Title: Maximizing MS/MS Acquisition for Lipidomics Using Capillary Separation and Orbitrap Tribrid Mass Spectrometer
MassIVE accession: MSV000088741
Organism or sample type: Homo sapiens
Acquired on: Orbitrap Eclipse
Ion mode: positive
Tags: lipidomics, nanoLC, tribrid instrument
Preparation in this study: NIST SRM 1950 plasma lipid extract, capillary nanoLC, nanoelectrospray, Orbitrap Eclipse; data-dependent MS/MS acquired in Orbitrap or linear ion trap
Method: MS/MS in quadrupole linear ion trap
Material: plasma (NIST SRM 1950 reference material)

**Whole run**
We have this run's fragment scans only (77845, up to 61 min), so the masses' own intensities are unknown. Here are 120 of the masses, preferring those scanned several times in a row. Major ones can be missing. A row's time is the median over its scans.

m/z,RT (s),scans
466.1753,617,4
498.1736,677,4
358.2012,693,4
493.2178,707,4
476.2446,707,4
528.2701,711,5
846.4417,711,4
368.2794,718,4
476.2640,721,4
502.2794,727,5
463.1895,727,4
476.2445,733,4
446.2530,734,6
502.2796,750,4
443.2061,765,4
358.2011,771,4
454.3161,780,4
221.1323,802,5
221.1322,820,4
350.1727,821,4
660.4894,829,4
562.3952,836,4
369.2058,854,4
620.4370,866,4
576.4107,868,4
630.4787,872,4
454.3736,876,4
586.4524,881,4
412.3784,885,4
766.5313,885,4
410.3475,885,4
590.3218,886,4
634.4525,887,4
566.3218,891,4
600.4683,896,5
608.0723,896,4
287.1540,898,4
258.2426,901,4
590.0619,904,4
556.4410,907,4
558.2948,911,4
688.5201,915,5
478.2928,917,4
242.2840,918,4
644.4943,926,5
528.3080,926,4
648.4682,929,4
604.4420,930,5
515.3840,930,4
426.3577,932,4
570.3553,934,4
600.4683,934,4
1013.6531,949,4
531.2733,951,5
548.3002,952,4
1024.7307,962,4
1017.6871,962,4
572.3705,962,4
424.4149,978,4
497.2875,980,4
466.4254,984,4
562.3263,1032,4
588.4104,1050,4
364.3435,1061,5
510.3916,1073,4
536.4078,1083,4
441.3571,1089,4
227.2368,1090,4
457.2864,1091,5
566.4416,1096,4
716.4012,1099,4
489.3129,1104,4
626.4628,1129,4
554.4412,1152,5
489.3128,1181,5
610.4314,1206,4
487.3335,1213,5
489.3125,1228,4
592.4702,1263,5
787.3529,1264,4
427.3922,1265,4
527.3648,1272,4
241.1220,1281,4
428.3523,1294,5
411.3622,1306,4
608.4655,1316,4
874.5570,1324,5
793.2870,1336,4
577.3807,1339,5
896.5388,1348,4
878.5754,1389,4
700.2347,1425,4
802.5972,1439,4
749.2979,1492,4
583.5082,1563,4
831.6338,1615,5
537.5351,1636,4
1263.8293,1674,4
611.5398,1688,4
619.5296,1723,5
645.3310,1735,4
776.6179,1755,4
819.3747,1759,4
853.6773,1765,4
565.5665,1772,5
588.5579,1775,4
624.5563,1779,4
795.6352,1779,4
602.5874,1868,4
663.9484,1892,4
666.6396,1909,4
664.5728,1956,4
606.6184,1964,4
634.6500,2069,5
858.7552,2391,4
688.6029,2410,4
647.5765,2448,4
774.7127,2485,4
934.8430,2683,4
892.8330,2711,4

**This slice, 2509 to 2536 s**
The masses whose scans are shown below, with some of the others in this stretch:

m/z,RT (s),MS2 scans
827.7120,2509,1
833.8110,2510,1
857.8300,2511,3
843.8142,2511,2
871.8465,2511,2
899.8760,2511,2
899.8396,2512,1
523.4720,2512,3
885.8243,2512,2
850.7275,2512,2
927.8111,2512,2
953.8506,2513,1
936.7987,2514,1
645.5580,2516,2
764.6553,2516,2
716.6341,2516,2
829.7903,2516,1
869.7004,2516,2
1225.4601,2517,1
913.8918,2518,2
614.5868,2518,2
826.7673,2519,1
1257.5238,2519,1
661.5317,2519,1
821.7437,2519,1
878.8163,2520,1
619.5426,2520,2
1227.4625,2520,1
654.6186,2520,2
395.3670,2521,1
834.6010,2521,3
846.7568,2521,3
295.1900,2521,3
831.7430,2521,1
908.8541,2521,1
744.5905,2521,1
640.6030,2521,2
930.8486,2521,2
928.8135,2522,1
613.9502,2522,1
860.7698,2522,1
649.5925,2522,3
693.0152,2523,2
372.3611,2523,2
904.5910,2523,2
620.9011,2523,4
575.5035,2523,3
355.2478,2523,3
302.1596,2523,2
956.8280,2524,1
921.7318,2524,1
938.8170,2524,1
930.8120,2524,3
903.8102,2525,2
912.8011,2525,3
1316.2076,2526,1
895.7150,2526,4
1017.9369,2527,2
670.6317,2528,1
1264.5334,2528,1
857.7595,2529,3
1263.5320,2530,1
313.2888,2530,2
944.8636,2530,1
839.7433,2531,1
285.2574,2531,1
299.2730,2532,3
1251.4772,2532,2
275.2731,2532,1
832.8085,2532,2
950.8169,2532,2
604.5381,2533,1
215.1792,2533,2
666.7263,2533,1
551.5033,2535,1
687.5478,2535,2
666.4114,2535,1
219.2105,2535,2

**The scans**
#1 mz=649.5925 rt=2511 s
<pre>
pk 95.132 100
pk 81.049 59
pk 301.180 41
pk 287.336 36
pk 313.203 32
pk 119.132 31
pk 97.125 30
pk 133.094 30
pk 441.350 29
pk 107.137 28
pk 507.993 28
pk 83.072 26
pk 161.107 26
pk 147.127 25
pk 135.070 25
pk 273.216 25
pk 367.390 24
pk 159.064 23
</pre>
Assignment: Not annotated.

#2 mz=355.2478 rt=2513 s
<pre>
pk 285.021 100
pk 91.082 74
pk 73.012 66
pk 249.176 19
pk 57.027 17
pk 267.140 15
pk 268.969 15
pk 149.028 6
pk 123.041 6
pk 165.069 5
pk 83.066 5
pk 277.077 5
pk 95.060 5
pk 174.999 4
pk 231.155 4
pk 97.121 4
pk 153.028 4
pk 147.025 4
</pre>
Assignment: Likely siloxane background ion. A better scan would help confirm this.

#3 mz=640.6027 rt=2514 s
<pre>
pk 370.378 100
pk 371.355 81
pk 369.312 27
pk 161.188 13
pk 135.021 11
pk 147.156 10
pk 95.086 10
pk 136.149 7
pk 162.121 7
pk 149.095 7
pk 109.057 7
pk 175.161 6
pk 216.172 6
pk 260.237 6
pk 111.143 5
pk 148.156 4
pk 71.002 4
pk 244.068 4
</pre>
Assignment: Best ion formula, uncertain: C43H78NO2+.

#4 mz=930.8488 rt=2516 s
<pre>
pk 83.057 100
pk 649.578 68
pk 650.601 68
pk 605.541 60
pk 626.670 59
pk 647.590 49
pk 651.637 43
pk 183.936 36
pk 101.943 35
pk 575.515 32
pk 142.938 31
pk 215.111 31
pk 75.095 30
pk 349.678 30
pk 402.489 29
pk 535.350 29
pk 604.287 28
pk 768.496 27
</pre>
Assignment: Best ion formula, uncertain: C59H112NO6+. Some main peaks are unassigned, so the spectrum may be mixed.

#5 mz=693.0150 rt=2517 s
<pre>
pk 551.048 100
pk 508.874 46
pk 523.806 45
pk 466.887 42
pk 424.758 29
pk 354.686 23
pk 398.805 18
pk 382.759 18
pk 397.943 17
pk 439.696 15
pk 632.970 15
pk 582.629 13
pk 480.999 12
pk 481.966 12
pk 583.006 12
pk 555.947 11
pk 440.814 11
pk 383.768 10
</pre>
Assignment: Likely inorganic or metal-containing ion.

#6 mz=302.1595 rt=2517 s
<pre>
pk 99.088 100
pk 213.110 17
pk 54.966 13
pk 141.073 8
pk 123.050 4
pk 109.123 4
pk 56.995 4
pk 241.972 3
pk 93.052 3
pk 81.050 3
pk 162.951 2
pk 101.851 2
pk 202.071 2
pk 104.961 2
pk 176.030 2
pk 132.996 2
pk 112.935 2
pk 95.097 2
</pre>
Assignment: Composition C14H24NO6+; not identified further. A better scan would help confirm this.

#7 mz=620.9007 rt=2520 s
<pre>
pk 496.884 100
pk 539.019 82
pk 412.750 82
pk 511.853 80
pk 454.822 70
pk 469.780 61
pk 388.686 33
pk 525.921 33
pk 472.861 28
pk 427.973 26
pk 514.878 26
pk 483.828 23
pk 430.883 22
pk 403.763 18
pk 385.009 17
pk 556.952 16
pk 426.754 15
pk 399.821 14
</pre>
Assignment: Likely inorganic or metal-containing ion.

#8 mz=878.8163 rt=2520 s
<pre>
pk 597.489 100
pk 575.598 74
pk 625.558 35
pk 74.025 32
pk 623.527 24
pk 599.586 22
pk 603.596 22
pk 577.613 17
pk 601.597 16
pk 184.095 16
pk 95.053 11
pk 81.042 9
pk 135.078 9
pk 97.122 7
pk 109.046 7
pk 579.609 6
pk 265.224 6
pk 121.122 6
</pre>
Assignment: Best ion formula, uncertain: C55H108NO6+.

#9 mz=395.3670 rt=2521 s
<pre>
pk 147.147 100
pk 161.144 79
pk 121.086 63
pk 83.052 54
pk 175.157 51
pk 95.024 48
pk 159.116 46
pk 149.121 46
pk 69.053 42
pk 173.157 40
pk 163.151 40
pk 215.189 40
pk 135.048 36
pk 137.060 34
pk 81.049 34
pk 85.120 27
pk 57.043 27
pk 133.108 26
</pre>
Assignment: Unassigned.

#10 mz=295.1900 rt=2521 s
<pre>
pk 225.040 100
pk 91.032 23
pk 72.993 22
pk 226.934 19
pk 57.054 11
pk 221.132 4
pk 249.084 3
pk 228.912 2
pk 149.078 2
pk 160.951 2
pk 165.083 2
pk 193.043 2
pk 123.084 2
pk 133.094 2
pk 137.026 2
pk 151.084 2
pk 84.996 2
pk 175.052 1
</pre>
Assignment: Likely siloxane background ion. A better scan would help confirm this.

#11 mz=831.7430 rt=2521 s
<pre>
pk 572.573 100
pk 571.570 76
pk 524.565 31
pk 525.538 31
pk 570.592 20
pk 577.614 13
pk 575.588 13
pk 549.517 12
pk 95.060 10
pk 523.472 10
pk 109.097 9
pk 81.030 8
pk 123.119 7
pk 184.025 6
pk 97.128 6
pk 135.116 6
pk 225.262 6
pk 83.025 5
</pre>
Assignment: No confident match or formula.

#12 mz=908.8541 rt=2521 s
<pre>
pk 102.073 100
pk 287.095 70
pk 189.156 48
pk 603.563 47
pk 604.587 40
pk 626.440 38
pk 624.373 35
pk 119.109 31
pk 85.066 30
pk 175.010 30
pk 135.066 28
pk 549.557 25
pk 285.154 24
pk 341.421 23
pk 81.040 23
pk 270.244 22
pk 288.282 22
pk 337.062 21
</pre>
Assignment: Best ion formula, uncertain: C57H112NO6+. What was isolated is the M+2 isotope of that ion.

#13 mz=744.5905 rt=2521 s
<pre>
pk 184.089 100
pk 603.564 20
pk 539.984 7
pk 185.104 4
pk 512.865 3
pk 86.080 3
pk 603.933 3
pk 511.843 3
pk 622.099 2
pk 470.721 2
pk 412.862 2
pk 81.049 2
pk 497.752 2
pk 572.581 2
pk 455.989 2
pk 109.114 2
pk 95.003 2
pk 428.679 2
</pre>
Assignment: Best ion formula, uncertain: C42H83NO7P+.

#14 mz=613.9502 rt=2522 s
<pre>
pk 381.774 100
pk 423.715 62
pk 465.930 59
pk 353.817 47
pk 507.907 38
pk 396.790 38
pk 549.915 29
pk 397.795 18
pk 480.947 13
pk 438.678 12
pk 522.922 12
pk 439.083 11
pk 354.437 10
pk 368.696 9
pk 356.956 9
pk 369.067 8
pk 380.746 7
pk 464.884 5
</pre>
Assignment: Likely inorganic or metal-containing ion.

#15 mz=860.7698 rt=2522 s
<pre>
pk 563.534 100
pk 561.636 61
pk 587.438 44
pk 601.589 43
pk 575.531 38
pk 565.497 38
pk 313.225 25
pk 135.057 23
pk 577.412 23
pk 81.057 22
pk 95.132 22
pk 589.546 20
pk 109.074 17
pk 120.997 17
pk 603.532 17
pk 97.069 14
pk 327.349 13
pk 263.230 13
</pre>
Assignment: Best ion formula, uncertain: C54H102NO6+. Some main peaks are unassigned, so the spectrum may be mixed.

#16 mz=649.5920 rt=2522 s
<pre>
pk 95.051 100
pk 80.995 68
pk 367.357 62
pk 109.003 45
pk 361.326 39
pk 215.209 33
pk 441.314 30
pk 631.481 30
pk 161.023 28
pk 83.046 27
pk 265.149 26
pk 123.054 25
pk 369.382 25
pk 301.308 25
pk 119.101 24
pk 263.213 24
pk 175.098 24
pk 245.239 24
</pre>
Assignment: Composition C45H77O2+; not identified further. A better scan would help confirm this.

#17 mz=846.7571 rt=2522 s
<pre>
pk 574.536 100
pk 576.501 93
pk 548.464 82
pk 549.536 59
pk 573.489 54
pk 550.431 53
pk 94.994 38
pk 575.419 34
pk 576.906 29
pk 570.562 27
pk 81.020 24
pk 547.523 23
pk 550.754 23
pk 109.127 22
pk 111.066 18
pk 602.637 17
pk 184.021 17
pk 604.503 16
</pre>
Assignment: Best ion formula, uncertain: C53H100NO6+. A better scan would help confirm this.

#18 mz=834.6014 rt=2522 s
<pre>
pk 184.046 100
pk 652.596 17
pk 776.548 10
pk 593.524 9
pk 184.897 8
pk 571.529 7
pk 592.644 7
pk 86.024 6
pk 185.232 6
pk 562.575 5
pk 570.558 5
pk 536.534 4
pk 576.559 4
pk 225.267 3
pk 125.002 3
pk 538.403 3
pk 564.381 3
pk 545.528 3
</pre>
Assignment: Best ion formula, uncertain: C48H85NO8P+.

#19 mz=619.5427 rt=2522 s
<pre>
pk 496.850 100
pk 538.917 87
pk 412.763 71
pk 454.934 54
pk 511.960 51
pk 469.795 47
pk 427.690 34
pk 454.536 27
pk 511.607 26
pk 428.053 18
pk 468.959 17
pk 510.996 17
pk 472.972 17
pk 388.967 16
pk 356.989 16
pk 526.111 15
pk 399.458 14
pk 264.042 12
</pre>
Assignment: Likely inorganic or metal-containing ion.

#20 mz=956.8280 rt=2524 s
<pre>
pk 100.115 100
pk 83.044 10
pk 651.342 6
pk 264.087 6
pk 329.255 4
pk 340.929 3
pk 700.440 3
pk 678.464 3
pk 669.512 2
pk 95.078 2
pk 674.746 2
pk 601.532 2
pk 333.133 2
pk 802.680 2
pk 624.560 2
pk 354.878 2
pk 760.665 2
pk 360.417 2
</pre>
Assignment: Best ion formula, uncertain: C60H110NO7+. Some main peaks are unassigned, so the spectrum may be mixed.

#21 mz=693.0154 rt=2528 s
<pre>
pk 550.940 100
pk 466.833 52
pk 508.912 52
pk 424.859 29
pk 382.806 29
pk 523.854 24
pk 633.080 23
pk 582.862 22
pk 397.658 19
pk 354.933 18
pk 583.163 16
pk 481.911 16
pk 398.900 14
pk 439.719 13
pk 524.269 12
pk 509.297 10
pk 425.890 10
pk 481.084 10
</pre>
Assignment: Likely inorganic or metal-containing ion.

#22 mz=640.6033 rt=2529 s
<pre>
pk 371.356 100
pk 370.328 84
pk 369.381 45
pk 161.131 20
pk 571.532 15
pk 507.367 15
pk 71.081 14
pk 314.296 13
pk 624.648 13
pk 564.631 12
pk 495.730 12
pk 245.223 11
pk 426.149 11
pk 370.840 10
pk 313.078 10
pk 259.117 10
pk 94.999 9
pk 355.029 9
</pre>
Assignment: Best ion formula, uncertain: C43H78NO2+. Some main peaks are unassigned, so the spectrum may be mixed.

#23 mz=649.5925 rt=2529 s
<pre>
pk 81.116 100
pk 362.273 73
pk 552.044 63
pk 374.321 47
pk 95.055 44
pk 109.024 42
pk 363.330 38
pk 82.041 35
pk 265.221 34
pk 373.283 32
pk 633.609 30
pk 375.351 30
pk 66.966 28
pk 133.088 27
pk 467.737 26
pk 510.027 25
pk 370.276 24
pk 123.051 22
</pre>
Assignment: Composition C45H77O2+; not identified further. A better scan would help confirm this. Some main peaks are unassigned, so the spectrum may be mixed.

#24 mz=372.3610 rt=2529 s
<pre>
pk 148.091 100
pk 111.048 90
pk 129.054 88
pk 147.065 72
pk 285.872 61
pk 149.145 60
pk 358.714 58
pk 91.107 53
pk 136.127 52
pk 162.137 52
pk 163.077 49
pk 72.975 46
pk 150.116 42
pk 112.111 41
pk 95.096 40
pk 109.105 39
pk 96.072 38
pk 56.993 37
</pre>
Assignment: Unknown.

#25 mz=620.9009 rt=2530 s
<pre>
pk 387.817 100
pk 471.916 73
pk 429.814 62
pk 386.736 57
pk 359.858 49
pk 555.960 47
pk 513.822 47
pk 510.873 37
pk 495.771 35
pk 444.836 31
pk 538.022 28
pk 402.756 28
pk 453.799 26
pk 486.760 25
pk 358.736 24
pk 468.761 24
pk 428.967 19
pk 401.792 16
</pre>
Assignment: Likely inorganic or metal-containing ion.

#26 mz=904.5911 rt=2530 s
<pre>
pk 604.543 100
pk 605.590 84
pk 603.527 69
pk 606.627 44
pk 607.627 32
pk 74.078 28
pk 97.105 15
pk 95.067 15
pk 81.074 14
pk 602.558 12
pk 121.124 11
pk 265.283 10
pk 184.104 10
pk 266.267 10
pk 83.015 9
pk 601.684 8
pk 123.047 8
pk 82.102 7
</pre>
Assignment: Best ion formula, uncertain: C47H87NO13P+.

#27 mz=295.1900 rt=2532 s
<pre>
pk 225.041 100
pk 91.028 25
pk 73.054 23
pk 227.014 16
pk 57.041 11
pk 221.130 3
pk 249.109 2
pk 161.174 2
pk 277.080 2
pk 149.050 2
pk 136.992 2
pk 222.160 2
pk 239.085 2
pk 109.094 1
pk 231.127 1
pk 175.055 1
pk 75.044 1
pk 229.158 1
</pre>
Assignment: Likely siloxane background ion. A better scan would help confirm this.

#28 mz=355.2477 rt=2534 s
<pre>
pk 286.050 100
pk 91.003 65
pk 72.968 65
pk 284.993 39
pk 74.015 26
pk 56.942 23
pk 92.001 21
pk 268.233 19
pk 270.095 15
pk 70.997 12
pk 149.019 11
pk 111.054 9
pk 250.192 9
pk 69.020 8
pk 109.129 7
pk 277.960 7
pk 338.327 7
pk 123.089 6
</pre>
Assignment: Likely siloxane background ion. A better scan would help confirm this.

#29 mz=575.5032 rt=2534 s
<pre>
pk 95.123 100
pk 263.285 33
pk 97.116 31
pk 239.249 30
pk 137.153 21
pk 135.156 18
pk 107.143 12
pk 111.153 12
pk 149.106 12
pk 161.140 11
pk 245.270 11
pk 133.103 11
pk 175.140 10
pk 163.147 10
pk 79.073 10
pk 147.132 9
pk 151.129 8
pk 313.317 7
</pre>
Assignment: Composition C37H67O4+; not identified further. A better scan would help confirm this.

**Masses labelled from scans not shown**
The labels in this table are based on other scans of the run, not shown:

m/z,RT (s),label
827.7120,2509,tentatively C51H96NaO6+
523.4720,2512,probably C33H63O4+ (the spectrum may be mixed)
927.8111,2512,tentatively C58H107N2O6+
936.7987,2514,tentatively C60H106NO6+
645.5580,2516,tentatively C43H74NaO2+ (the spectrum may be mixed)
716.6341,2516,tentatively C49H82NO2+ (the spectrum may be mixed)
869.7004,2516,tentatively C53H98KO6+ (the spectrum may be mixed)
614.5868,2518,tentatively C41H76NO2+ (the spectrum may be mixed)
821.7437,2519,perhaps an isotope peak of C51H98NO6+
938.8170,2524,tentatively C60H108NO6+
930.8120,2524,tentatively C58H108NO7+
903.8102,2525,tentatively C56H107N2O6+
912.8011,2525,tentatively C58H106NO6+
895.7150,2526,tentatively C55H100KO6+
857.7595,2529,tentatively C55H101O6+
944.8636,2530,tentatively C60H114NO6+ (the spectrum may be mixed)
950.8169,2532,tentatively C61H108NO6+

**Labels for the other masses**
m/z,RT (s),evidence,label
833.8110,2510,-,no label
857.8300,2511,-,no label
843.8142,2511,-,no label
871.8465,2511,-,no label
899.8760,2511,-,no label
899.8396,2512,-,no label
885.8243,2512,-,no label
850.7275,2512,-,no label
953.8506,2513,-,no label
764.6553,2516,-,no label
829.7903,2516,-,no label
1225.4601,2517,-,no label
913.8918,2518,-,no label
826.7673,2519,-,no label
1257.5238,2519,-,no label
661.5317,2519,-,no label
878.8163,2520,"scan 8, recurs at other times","tentatively C55H108NO6+ (perhaps background, or a peak's tail)"
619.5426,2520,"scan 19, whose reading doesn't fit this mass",no label
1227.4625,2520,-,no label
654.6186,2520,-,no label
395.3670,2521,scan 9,no label
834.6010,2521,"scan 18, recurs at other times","tentatively C48H85NO8P+ (perhaps background, or a peak's tail)"
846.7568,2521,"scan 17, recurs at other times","tentatively C53H100NO6+ (perhaps background, or a peak's tail)"
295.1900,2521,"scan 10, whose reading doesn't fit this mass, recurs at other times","no label (perhaps background, or a peak's tail)"
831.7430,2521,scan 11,no label
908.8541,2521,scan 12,perhaps an isotope peak of C57H112NO6+
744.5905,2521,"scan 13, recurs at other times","tentatively C42H83NO7P+ (perhaps background, or a peak's tail)"
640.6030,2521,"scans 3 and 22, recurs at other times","tentatively C43H78NO2+ (perhaps background, or a peak's tail)"
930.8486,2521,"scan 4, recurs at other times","tentatively C59H112NO6+ (the spectrum may be mixed) (perhaps background, or a peak's tail)"
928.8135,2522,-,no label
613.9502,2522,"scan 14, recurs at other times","probably an inorganic or metal-containing ion (perhaps background, or a peak's tail)"
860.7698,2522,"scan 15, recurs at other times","tentatively C54H102NO6+ (the spectrum may be mixed) (perhaps background, or a peak's tail)"
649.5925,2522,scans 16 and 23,probably C45H77O2+
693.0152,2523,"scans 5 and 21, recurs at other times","probably an inorganic or metal-containing ion (perhaps background, or a peak's tail)"
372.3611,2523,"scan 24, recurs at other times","no label (perhaps background, or a peak's tail)"
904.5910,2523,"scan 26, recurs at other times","tentatively C47H87NO13P+ (perhaps background, or a peak's tail)"
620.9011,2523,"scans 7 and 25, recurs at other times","probably an inorganic or metal-containing ion (perhaps background, or a peak's tail)"
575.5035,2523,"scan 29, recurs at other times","probably C37H67O4+ (perhaps background, or a peak's tail)"
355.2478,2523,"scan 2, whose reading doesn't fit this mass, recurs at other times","no label (perhaps background, or a peak's tail)"
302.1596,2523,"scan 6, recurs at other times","probably C14H24NO6+ (perhaps background, or a peak's tail)"
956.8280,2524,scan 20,tentatively C60H110NO7+ (the spectrum may be mixed)
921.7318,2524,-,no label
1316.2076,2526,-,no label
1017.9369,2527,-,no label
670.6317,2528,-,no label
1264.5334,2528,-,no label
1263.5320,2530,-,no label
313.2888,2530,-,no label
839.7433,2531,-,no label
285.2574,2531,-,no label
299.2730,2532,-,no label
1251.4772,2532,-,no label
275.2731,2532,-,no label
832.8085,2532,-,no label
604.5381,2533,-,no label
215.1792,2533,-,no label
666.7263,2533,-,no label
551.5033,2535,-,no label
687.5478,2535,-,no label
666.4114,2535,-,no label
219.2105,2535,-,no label